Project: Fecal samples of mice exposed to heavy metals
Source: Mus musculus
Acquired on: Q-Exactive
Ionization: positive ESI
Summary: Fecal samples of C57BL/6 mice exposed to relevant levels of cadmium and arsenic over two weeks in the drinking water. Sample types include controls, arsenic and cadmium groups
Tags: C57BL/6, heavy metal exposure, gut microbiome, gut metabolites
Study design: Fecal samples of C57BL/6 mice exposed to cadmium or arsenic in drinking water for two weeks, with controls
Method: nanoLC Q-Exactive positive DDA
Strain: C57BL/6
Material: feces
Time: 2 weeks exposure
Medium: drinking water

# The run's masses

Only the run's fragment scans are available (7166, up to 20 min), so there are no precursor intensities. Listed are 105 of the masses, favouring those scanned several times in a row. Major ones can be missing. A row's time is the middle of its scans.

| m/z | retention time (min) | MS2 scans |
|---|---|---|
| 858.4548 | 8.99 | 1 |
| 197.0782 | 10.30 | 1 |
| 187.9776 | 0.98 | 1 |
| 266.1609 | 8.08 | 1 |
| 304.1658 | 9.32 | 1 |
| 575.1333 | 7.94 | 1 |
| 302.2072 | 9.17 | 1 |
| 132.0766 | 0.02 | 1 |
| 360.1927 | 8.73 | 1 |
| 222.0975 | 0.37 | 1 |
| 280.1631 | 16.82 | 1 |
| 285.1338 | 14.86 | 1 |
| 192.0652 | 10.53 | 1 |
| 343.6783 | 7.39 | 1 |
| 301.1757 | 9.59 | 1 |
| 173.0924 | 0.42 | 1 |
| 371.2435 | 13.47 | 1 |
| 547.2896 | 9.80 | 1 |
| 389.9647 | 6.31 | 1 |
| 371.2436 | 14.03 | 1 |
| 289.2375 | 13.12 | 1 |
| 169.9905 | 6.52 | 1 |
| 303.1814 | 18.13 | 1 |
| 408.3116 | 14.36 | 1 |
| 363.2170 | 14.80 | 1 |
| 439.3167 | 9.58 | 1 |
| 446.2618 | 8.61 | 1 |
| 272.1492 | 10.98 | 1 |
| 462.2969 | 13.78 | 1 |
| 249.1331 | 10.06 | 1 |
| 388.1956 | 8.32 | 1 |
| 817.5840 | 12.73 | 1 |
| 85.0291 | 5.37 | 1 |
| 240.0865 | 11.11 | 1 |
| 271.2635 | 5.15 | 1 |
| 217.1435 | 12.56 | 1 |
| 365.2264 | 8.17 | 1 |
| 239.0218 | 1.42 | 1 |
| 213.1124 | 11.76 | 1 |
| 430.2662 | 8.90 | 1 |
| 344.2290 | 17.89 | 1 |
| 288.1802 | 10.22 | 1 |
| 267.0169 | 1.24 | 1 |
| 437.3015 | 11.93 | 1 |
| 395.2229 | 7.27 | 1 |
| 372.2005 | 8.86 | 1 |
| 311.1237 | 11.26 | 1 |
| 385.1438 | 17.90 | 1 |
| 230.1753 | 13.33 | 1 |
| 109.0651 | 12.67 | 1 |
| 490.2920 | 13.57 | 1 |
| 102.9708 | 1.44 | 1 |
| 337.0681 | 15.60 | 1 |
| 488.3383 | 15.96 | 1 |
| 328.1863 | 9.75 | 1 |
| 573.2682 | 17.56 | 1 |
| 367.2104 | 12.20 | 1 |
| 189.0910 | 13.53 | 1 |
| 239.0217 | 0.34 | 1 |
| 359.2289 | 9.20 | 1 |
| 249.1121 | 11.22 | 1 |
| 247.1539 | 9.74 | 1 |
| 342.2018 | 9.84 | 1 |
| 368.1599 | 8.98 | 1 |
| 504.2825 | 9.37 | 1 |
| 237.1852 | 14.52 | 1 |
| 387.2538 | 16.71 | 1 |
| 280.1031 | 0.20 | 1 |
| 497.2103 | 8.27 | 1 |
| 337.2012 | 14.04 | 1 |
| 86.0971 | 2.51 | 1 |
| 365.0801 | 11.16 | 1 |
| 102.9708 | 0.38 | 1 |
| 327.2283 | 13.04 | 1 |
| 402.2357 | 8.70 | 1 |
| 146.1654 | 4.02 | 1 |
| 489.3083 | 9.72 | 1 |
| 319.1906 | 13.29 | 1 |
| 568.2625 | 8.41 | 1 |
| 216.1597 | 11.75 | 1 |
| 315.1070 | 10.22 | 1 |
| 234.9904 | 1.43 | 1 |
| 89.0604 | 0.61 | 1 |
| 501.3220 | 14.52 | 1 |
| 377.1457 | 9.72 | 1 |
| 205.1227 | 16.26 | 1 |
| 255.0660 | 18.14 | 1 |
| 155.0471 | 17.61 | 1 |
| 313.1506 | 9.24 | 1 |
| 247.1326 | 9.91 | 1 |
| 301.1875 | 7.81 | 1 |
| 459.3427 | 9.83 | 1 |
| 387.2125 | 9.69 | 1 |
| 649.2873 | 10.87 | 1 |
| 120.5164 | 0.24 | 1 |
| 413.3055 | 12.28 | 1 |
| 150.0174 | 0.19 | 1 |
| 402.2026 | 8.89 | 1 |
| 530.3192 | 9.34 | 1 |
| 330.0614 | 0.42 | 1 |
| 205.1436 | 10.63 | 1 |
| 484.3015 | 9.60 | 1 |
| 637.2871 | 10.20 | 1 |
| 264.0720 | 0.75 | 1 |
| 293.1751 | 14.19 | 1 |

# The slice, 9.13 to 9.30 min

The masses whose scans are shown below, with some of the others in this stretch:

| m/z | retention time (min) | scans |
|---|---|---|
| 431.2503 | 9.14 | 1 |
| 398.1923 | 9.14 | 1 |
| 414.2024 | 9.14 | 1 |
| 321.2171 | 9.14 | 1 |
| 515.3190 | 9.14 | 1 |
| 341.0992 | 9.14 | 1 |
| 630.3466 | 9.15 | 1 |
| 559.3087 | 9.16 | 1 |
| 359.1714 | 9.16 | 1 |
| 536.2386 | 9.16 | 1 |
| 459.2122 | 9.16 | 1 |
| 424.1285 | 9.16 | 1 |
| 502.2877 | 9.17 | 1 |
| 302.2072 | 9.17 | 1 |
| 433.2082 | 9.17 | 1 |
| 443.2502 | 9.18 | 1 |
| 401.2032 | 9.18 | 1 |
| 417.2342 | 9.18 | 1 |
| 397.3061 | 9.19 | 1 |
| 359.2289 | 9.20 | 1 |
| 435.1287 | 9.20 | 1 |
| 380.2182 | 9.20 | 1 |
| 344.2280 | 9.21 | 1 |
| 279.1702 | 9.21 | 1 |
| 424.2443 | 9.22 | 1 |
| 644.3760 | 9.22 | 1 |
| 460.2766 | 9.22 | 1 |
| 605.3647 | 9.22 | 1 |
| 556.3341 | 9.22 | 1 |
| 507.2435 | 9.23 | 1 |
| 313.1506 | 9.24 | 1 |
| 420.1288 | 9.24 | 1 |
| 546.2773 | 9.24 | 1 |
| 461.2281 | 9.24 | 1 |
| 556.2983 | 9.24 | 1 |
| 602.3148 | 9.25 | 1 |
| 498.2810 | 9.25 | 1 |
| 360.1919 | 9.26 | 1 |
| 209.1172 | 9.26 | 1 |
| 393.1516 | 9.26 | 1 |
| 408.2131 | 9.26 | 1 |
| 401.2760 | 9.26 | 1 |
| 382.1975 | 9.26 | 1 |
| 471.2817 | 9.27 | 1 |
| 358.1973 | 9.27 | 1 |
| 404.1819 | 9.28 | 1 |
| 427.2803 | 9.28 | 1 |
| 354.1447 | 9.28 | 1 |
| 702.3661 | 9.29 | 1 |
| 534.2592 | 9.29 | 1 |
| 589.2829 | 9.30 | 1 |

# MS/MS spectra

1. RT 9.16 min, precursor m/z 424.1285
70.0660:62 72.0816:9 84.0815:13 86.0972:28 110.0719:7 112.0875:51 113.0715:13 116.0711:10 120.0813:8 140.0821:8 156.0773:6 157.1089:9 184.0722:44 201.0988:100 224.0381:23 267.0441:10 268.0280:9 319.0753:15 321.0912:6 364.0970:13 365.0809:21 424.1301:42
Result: Small ions: 157.1089 C6H13N4O+, 156.0773 C6H10N3O2+, 140.0821 C6H10N3O+, 120.0813 C8H10N+, 116.0711 C5H10NO2+, 113.0715 C5H9N2O+, 112.0875 C5H10N3+, 110.0719 C5H8N3+, 86.0972 C5H12N+, 84.0815 C5H10N+, 72.0816 C4H10N+, 70.0660 C4H8N+. Commonly read as 70.0660 (proline immonium), though other structures fit. Candidate ion formulas, none certain: C17H22N5O6S+, score 0.35; C20H19ClN7O2+, score 0.09. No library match.

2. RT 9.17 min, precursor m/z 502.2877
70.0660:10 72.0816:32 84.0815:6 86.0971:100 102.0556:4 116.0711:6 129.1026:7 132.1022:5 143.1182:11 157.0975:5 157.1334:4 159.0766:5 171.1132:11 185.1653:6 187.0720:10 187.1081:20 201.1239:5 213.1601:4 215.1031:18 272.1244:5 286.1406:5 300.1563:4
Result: C22H40N5O8+; most likely C22H39N5O8 as [M+H]+. No structure assigned. A better scan would help confirm this.
Fragment ions: 300.1563 C13H22N3O5+; 286.1406 C12H20N3O5+; 272.1244 C11H18N3O5+; 215.1031 C9H15N2O4+; 201.1239 C9H17N2O3+; 187.1081 C8H15N2O3+; 187.0720 C7H11N2O4+; 185.1653 C10H21N2O+; 171.1132 C8H15N2O2+; 159.0766 C6H11N2O3+; 157.0975 C7H13N2O2+; 143.1182 C7H15N2O+; 132.1022 C6H14NO2+; 129.1026 C6H13N2O+; 116.0711 C5H10NO2+; 86.0971 C5H12N+; 84.0815 C5H10N+; 72.0816 C4H10N+; 70.0660 C4H8N+

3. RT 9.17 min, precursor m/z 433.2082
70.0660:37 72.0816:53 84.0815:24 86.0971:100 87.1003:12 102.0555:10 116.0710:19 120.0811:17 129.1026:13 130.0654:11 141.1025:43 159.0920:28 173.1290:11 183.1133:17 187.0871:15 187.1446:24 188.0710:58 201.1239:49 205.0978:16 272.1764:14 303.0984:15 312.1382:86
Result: Tentatively CC(C)C(N)C(=O)NC(CCC(=O)O)C(=O)NC(Cc1c[nH]c2ccccc12)C(=O)O or a related isomer (C21H28N4O6, [M+H]+).
Fragment ions: 303.0984 C15H15N2O5+; 272.1764 C16H22N3O+; 205.0978 C11H13N2O2+; 201.1239 C9H17N2O3+; 188.0710 C11H10NO2+; 187.1446 C9H19N2O2+; 187.0871 C11H11N2O+; 183.1133 C9H15N2O2+; 173.1290 C8H17N2O2+; 159.0920 C10H11N2+; 141.1025 C7H13N2O+; 130.0654 C9H8N+; 129.1026 C6H13N2O+; 120.0811 C8H10N+; 116.0710 C5H10NO2+; 102.0555 C4H8NO2+; 86.0971 C5H12N+; 84.0815 C5H10N+; 72.0816 C4H10N+; 70.0660 C4H8N+
Possible structures for C21H28N4O6 [M+H]+ (probability): CC(C)C(N)C(=O)NC(CCC(=O)O)C(=O)NC(Cc1c[nH]c2ccccc12)C(=O)O (0.17); CC(C)C(NC(=O)C(N)CCC(=O)O)C(=O)NC(Cc1c[nH]c2ccccc12)C(=O)O (0.07); other (0.76)

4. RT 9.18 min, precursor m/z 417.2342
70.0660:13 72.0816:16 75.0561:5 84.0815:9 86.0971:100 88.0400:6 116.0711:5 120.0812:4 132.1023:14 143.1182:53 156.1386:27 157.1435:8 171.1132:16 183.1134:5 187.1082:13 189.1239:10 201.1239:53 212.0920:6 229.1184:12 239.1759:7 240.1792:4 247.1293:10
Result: C18H33N4O7+; most likely C18H32N4O7 as [M+H]+. No structure assigned. Class: Polypeptides. A better scan would help confirm this.
Fragment ions: 247.1293 C10H19N2O5+; 239.1759 C13H23N2O2+; 229.1184 C10H17N2O4+; 212.0920 C10H14NO4+; 201.1239 C9H17N2O3+; 189.1239 C8H17N2O3+; 187.1082 C8H15N2O3+; 183.1134 C9H15N2O2+; 171.1132 C8H15N2O2+; 156.1386 C9H18NO+; 143.1182 C7H15N2O+; 132.1023 C6H14NO2+; 120.0812 C8H10N+; 116.0711 C5H10NO2+; 88.0400 C3H6NO2+; 86.0971 C5H12N+; 84.0815 C5H10N+; 75.0561 C2H7N2O+; 72.0816 C4H10N+; 70.0660 C4H8N+

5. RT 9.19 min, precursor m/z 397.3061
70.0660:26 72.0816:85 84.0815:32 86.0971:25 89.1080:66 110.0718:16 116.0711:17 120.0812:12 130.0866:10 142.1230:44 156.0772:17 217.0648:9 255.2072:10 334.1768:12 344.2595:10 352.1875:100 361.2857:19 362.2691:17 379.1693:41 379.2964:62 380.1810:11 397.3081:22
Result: C22H41N2O4+; most likely C22H40N2O4 as [M+H]+. No structure assigned.
Fragment ions: 397.3081 precursor; 379.2964 C22H39N2O3+ loss of H2O; 362.2691 C22H36NO3+ loss of H2O + NH3; 361.2857 C22H37N2O2+ loss of 2 H2O; 344.2595 C22H34NO2+ loss of 2 H2O + NH3; 255.2072 C14H27N2O2+; 142.1230 C8H16NO+; 130.0866 C6H12NO2+; 120.0812 C8H10N+; 116.0711 C5H10NO2+; 89.1080 C4H13N2+; 86.0971 C5H12N+; 84.0815 C5H10N+; 72.0816 C4H10N+; 70.0660 C4H8N+

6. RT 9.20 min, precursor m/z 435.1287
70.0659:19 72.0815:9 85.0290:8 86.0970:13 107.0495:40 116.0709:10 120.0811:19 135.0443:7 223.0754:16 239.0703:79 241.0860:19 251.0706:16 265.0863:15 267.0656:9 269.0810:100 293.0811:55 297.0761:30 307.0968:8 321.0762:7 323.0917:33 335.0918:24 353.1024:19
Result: Small ions: 120.0811 C8H10N+, 116.0709 C5H10NO2+, 86.0970 C5H12N+, 85.0290 C4H5O2+, 72.0815 C4H10N+, 70.0659 C4H8N+. Commonly read as 120.0811 (phenylalanine immonium), 70.0659 (proline immonium), though other structures fit. Candidate ion formulas, none certain: C15H24N4O9P+, score 0.10. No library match.

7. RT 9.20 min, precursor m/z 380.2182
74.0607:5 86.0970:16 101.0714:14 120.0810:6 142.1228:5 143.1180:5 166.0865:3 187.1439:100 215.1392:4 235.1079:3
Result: C19H30N3O5+; most likely C19H29N3O5 as [M+H]+. No structure assigned.

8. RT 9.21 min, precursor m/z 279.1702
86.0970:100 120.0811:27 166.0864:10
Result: Tentatively H-Leu-Phe-OH, CC(C)CC(N)C(=O)NC(Cc1ccccc1)C(=O)O or a related isomer (C15H22N2O3, [M+H]+).
Fragment ions: 166.0864 C9H12NO2+; 120.0811 C8H10N+; 86.0970 C5H12N+

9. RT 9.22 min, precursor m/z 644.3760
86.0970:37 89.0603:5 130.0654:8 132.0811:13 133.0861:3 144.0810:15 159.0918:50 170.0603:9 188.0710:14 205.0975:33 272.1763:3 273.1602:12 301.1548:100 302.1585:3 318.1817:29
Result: Small ions: 159.0918 C10H11N2+, 144.0810 C10H10N+, 132.0811 C9H10N+, 130.0654 C9H8N+, 89.0603 C4H9O2+, 86.0970 C5H12N+. Commonly read as 159.0918 (tryptophan immonium), 86.0970 (leucine or isoleucine immonium), though other structures fit. Formula: undetermined. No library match.

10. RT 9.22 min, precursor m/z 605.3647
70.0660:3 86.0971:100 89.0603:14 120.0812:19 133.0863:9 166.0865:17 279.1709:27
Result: Small ions: 120.0812 C8H10N+, 89.0603 C4H9O2+, 86.0971 C5H12N+. Commonly read as 120.0812 (phenylalanine immonium), 86.0971 (leucine or isoleucine immonium), though other structures fit. Candidate ion formulas, none certain: C29H53N2O11+, score 0.20. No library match.

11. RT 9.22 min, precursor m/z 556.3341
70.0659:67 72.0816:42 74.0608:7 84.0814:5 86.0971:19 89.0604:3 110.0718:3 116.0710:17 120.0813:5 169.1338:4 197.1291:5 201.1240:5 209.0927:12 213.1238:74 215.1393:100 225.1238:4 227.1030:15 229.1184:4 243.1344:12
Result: Best ion formula, uncertain: C26H46N5O8+.
Fragment ions: 243.1344 C11H19N2O4+; 227.1030 C10H15N2O4+; 215.1393 C10H19N2O3+; 213.1238 C10H17N2O3+; 209.0927 C10H13N2O3+; 201.1240 C9H17N2O3+; 197.1291 C10H17N2O2+; 120.0813 C8H10N+; 116.0710 C5H10NO2+; 86.0971 C5H12N+; 84.0814 C5H10N+; 74.0608 C3H8NO+; 72.0816 C4H10N+; 70.0659 C4H8N+

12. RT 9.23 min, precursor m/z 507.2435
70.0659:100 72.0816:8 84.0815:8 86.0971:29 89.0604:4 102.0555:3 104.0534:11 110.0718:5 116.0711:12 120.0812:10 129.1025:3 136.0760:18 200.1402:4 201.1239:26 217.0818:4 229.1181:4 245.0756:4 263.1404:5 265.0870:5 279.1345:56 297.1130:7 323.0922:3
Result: C24H35N4O8+; most likely C24H34N4O8 as [M+H]+. No structure assigned.
Fragment ions: 297.1130 C18H17O4+; 279.1345 C14H19N2O4+; 265.0870 C17H13O3+; 263.1404 C14H19N2O3+; 201.1239 C9H17N2O3+; 136.0760 C8H10NO+; 120.0812 C8H10N+; 116.0711 C5H10NO2+; 110.0718 C5H8N3+; 86.0971 C5H12N+; 84.0815 C5H10N+; 72.0816 C4H10N+; 70.0659 C4H8N+

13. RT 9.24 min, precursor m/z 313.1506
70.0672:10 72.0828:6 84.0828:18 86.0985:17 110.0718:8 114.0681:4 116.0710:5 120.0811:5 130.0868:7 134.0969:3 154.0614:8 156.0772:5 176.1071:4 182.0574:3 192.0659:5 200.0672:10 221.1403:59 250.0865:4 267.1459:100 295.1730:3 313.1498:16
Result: Best ion formula, uncertain: C13H21N4O5+.
Fragment ions: 313.1498 precursor; 267.1459 C12H19N4O3+ loss of CH2O2; 200.0672 C7H10N3O4+; 192.0659 C10H10NO3+; 156.0772 C6H10N3O2+; 154.0614 C6H8N3O2+; 130.0868 C6H12NO2+; 120.0811 C8H10N+; 116.0710 C5H10NO2+; 110.0718 C5H8N3+

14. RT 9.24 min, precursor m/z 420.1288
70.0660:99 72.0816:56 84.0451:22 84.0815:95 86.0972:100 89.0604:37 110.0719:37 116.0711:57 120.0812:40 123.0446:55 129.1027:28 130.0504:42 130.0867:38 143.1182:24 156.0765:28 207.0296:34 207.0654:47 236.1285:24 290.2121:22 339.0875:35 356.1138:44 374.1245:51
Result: Losses from the precursor: CH2O2 to 374.1245, CH2O2 + H2O to 356.1138. Small ions: 130.0504 C5H8NO3+, 120.0812 C8H10N+, 116.0711 C5H10NO2+, 110.0719 C5H8N3+, 89.0604 C4H9O2+, 86.0972 C5H12N+, 84.0815 C5H10N+, 84.0451 C4H6NO+, 72.0816 C4H10N+, 70.0660 C4H8N+. Commonly read as 120.0812 (phenylalanine immonium), 110.0719 (histidine immonium), 89.0604 (polyethylene glycol unit), though other structures fit. Candidate ion formulas, none certain: C14H23N5O8P+, score 0.22. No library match.

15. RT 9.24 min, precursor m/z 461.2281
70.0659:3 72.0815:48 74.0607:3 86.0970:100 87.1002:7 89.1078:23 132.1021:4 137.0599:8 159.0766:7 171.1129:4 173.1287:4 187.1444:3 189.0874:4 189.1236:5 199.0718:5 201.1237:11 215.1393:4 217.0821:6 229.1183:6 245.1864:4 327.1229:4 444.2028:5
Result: Candidate ion formulas, none certain: C24H33N2O7+, score 0.56. Assuming C24H33N2O7+: assigned product ions: 444.2028 C24H30NO7+, 245.1864 C12H25N2O3+, 229.1183 C10H17N2O4+, 217.0821 C8H13N2O5+, 201.1237 C9H17N2O3+, 199.0718 C8H11N2O4+, 189.1236 C8H17N2O3+, 173.1287 C8H17N2O2+, 171.1129 C8H15N2O2+, 159.0766 C6H11N2O3+, 137.0599 C8H9O2+, 132.1021 C6H14NO2+, 89.1078 C4H13N2+, 86.0970 C5H12N+, 72.0815 C4H10N+. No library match.

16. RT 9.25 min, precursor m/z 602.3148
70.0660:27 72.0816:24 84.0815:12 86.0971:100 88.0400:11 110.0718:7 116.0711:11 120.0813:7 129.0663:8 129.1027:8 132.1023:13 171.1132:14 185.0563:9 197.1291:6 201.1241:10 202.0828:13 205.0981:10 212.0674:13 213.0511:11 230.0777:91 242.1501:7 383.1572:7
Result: Small ions: 129.0663 C5H9N2O2+, 120.0813 C8H10N+, 116.0711 C5H10NO2+, 110.0718 C5H8N3+, 88.0400 C3H6NO2+, 86.0971 C5H12N+, 84.0815 C5H10N+, 72.0816 C4H10N+, 70.0660 C4H8N+. Commonly read as 86.0971 (leucine or isoleucine immonium), 70.0660 (proline immonium), though other structures fit. Formula: undetermined. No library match.

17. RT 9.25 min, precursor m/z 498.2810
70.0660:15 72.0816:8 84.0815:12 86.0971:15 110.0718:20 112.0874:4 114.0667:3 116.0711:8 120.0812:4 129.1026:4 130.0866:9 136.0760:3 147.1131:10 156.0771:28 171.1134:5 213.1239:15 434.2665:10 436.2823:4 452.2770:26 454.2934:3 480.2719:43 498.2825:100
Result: Best ion formula, uncertain: C24H40N3O8+. Class: Carboxylic acids and derivatives. A better scan would help confirm this.
Fragment ions: 498.2825 precursor; 480.2719 C24H38N3O7+ loss of H2O; 454.2934 C23H40N3O6+ loss of CO2; 452.2770 C23H38N3O6+ loss of CH2O2; 436.2823 C23H38N3O5+ loss of CH2O3; 434.2665 C23H36N3O5+ loss of CH2O2 + H2O; 213.1239 C10H17N2O3+; 171.1134 C8H15N2O2+; 156.0771 C6H10N3O2+; 147.1131 C6H15N2O2+; 136.0760 C8H10NO+; 130.0866 C6H12NO2+; 129.1026 C6H13N2O+; 120.0812 C8H10N+; 116.0711 C5H10NO2+; 114.0667 C4H8N3O+; 112.0874 C5H10N3+; 110.0718 C5H8N3+; 86.0971 C5H12N+; 84.0815 C5H10N+; 72.0816 C4H10N+; 70.0660 C4H8N+

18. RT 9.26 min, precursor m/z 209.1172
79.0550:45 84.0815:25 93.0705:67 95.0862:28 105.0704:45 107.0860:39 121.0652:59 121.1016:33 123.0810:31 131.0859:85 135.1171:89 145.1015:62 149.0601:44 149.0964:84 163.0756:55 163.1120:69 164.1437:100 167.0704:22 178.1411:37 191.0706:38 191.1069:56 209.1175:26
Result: Losses from the precursor: CH2O2 to 163.1120, C2H4O2 to 149.0964, CH2O2 + H2O to 145.1015, C2H2O3 to 135.1171. Small ions: 145.1015 C11H13+, 135.1171 C10H15+, 131.0859 C10H11+, 123.0810 C8H11O+, 121.1016 C9H13+, 107.0860 C8H11+, 105.0704 C8H9+, 95.0862 C7H11+, 93.0705 C7H9+, 84.0815 C5H10N+, 79.0550 C6H7+. Commonly read as 84.0815 (lysine or pipecolate immonium), though other structures fit. Formula: undetermined. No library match.

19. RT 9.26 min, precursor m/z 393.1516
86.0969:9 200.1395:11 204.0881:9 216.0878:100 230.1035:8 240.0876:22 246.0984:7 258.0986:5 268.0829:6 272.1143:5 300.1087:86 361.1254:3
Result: [M+H]+ of C16H20N6O6; best candidate, uncertain: COC(=O)NC(C(=O)OC)C(O)Cc1c(C)nc2n(C)c3nc[nH]c3c(=O)n12. Class: Carboxylic acids and derivatives.
Fragment ions: 300.1087 C11H16N4O6+•; 240.0876 C11H14NO5+; 216.0878 C9H14NO5+; 86.0969 C5H12N+
Possible structures for C16H20N6O6 [M+H]+ (probability): COC(=O)NC(C(=O)OC)C(O)Cc1c(C)nc2n(C)c3nc[nH]c3c(=O)n12 (0.66); COC(=O)NC(CC(O)c1c(C)nc2n(C)c3nc[nH]c3c(=O)n12)C(=O)OC (in silico) (0.03); other (0.31)

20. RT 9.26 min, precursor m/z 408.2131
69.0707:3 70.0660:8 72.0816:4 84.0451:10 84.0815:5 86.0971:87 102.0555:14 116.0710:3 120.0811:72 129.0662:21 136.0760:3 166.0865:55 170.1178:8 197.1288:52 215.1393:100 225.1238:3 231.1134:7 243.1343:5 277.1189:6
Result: Tentatively Glu-Ile-Phe, CCC(C)C(NC(=O)C(N)CCC(=O)O)C(=O)NC(Cc1ccccc1)C(=O)O or a related isomer (C20H29N3O6, [M+H]+). Class: Polypeptides.
Fragment ions: 277.1189 C14H17N2O4+; 243.1343 C11H19N2O4+; 231.1134 C13H15N2O2+; 215.1393 C10H19N2O3+; 197.1288 C10H17N2O2+; 170.1178 C9H16NO2+; 166.0865 C9H12NO2+; 129.0662 C5H9N2O2+; 120.0811 C8H10N+; 102.0555 C4H8NO2+; 86.0971 C5H12N+; 84.0815 C5H10N+; 84.0451 C4H6NO+; 70.0660 C4H8N+

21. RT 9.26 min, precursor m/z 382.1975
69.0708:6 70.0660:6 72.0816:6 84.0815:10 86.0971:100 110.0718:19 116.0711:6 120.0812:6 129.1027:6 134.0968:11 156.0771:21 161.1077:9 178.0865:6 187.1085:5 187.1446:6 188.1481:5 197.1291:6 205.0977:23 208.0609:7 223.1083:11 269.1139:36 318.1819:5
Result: Best ion formula, uncertain: C18H28N3O6+.
Fragment ions: 318.1819 C17H24N3O3+ loss of CH2O2 + H2O; 269.1139 C12H17N2O5+; 223.1083 C11H15N2O3+; 208.0609 C10H10NO4+; 205.0977 C11H13N2O2+; 197.1291 C10H17N2O2+; 187.1446 C9H19N2O2+; 187.1085 C8H15N2O3+; 178.0865 C10H12NO2+; 161.1077 C10H13N2+; 156.0771 C6H10N3O2+; 134.0968 C9H12N+; 129.1027 C6H13N2O+; 120.0812 C8H10N+; 116.0711 C5H10NO2+; 110.0718 C5H8N3+; 86.0971 C5H12N+; 84.0815 C5H10N+; 72.0816 C4H10N+; 70.0660 C4H8N+; 69.0708 C5H9+

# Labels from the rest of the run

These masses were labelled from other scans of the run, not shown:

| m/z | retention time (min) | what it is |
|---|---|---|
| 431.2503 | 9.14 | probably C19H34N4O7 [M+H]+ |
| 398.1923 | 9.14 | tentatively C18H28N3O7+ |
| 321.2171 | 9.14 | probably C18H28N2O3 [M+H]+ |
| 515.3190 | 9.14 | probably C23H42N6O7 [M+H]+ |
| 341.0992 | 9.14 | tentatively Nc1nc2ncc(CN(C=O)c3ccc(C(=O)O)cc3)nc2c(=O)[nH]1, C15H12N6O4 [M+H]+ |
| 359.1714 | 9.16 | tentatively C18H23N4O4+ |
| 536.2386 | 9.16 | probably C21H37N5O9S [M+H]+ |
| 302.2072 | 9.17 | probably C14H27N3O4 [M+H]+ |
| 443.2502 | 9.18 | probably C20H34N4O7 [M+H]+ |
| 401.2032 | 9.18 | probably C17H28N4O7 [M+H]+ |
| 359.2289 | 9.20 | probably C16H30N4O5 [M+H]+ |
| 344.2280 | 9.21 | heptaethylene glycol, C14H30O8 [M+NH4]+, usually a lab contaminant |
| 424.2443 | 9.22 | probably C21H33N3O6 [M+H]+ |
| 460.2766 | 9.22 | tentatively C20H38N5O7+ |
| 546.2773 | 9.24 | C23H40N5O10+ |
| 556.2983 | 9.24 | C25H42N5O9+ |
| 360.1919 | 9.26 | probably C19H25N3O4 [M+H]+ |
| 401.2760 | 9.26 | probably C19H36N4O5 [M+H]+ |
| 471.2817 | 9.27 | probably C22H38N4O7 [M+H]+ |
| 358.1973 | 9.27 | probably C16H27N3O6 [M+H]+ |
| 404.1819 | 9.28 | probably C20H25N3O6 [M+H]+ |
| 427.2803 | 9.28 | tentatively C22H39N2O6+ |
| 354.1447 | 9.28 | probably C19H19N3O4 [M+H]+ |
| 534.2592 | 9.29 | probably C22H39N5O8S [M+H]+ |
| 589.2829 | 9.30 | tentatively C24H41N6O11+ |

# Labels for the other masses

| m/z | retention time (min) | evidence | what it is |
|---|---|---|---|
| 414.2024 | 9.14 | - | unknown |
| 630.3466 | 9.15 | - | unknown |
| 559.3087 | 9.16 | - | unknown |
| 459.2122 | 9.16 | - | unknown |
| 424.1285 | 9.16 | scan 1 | unknown |
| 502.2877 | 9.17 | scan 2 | probably C22H39N5O8 [M+H]+ |
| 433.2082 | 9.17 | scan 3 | tentatively CC(C)C(N)C(=O)NC(CCC(=O)O)C(=O)NC(Cc1c[nH]c2ccccc12)C(=O)O or an isomer, C21H28N4O6 [M+H]+ |
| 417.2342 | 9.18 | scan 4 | probably C18H32N4O7 [M+H]+ |
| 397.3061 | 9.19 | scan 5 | probably C22H40N2O4 [M+H]+ |
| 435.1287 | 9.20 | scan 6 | unknown |
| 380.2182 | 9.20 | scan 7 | probably C19H29N3O5 [M+H]+ |
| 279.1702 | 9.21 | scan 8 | tentatively H-Leu-Phe-OH or an isomer, C15H22N2O3 [M+H]+ |
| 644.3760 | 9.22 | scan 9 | unknown |
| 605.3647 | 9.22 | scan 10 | unknown |
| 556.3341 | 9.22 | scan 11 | tentatively C26H46N5O8+ |
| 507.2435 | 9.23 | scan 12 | probably C24H34N4O8 [M+H]+ |
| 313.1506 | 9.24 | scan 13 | tentatively C13H21N4O5+ |
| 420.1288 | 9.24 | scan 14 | unknown |
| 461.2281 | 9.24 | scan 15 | unknown |
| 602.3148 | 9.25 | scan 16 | unknown |
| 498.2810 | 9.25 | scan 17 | tentatively C24H40N3O8+ |
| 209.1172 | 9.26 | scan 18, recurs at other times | unknown (perhaps background, or a peak's tail) |
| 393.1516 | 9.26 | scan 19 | tentatively COC(=O)NC(C(=O)OC)C(O)Cc1c(C)nc2n(C)c3nc[nH]c3c(=O)n12, C16H20N6O6 [M+H]+ |
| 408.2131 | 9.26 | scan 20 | tentatively Glu-Ile-Phe or an isomer, C20H29N3O6 [M+H]+ |
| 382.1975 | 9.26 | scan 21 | tentatively C18H28N3O6+ |
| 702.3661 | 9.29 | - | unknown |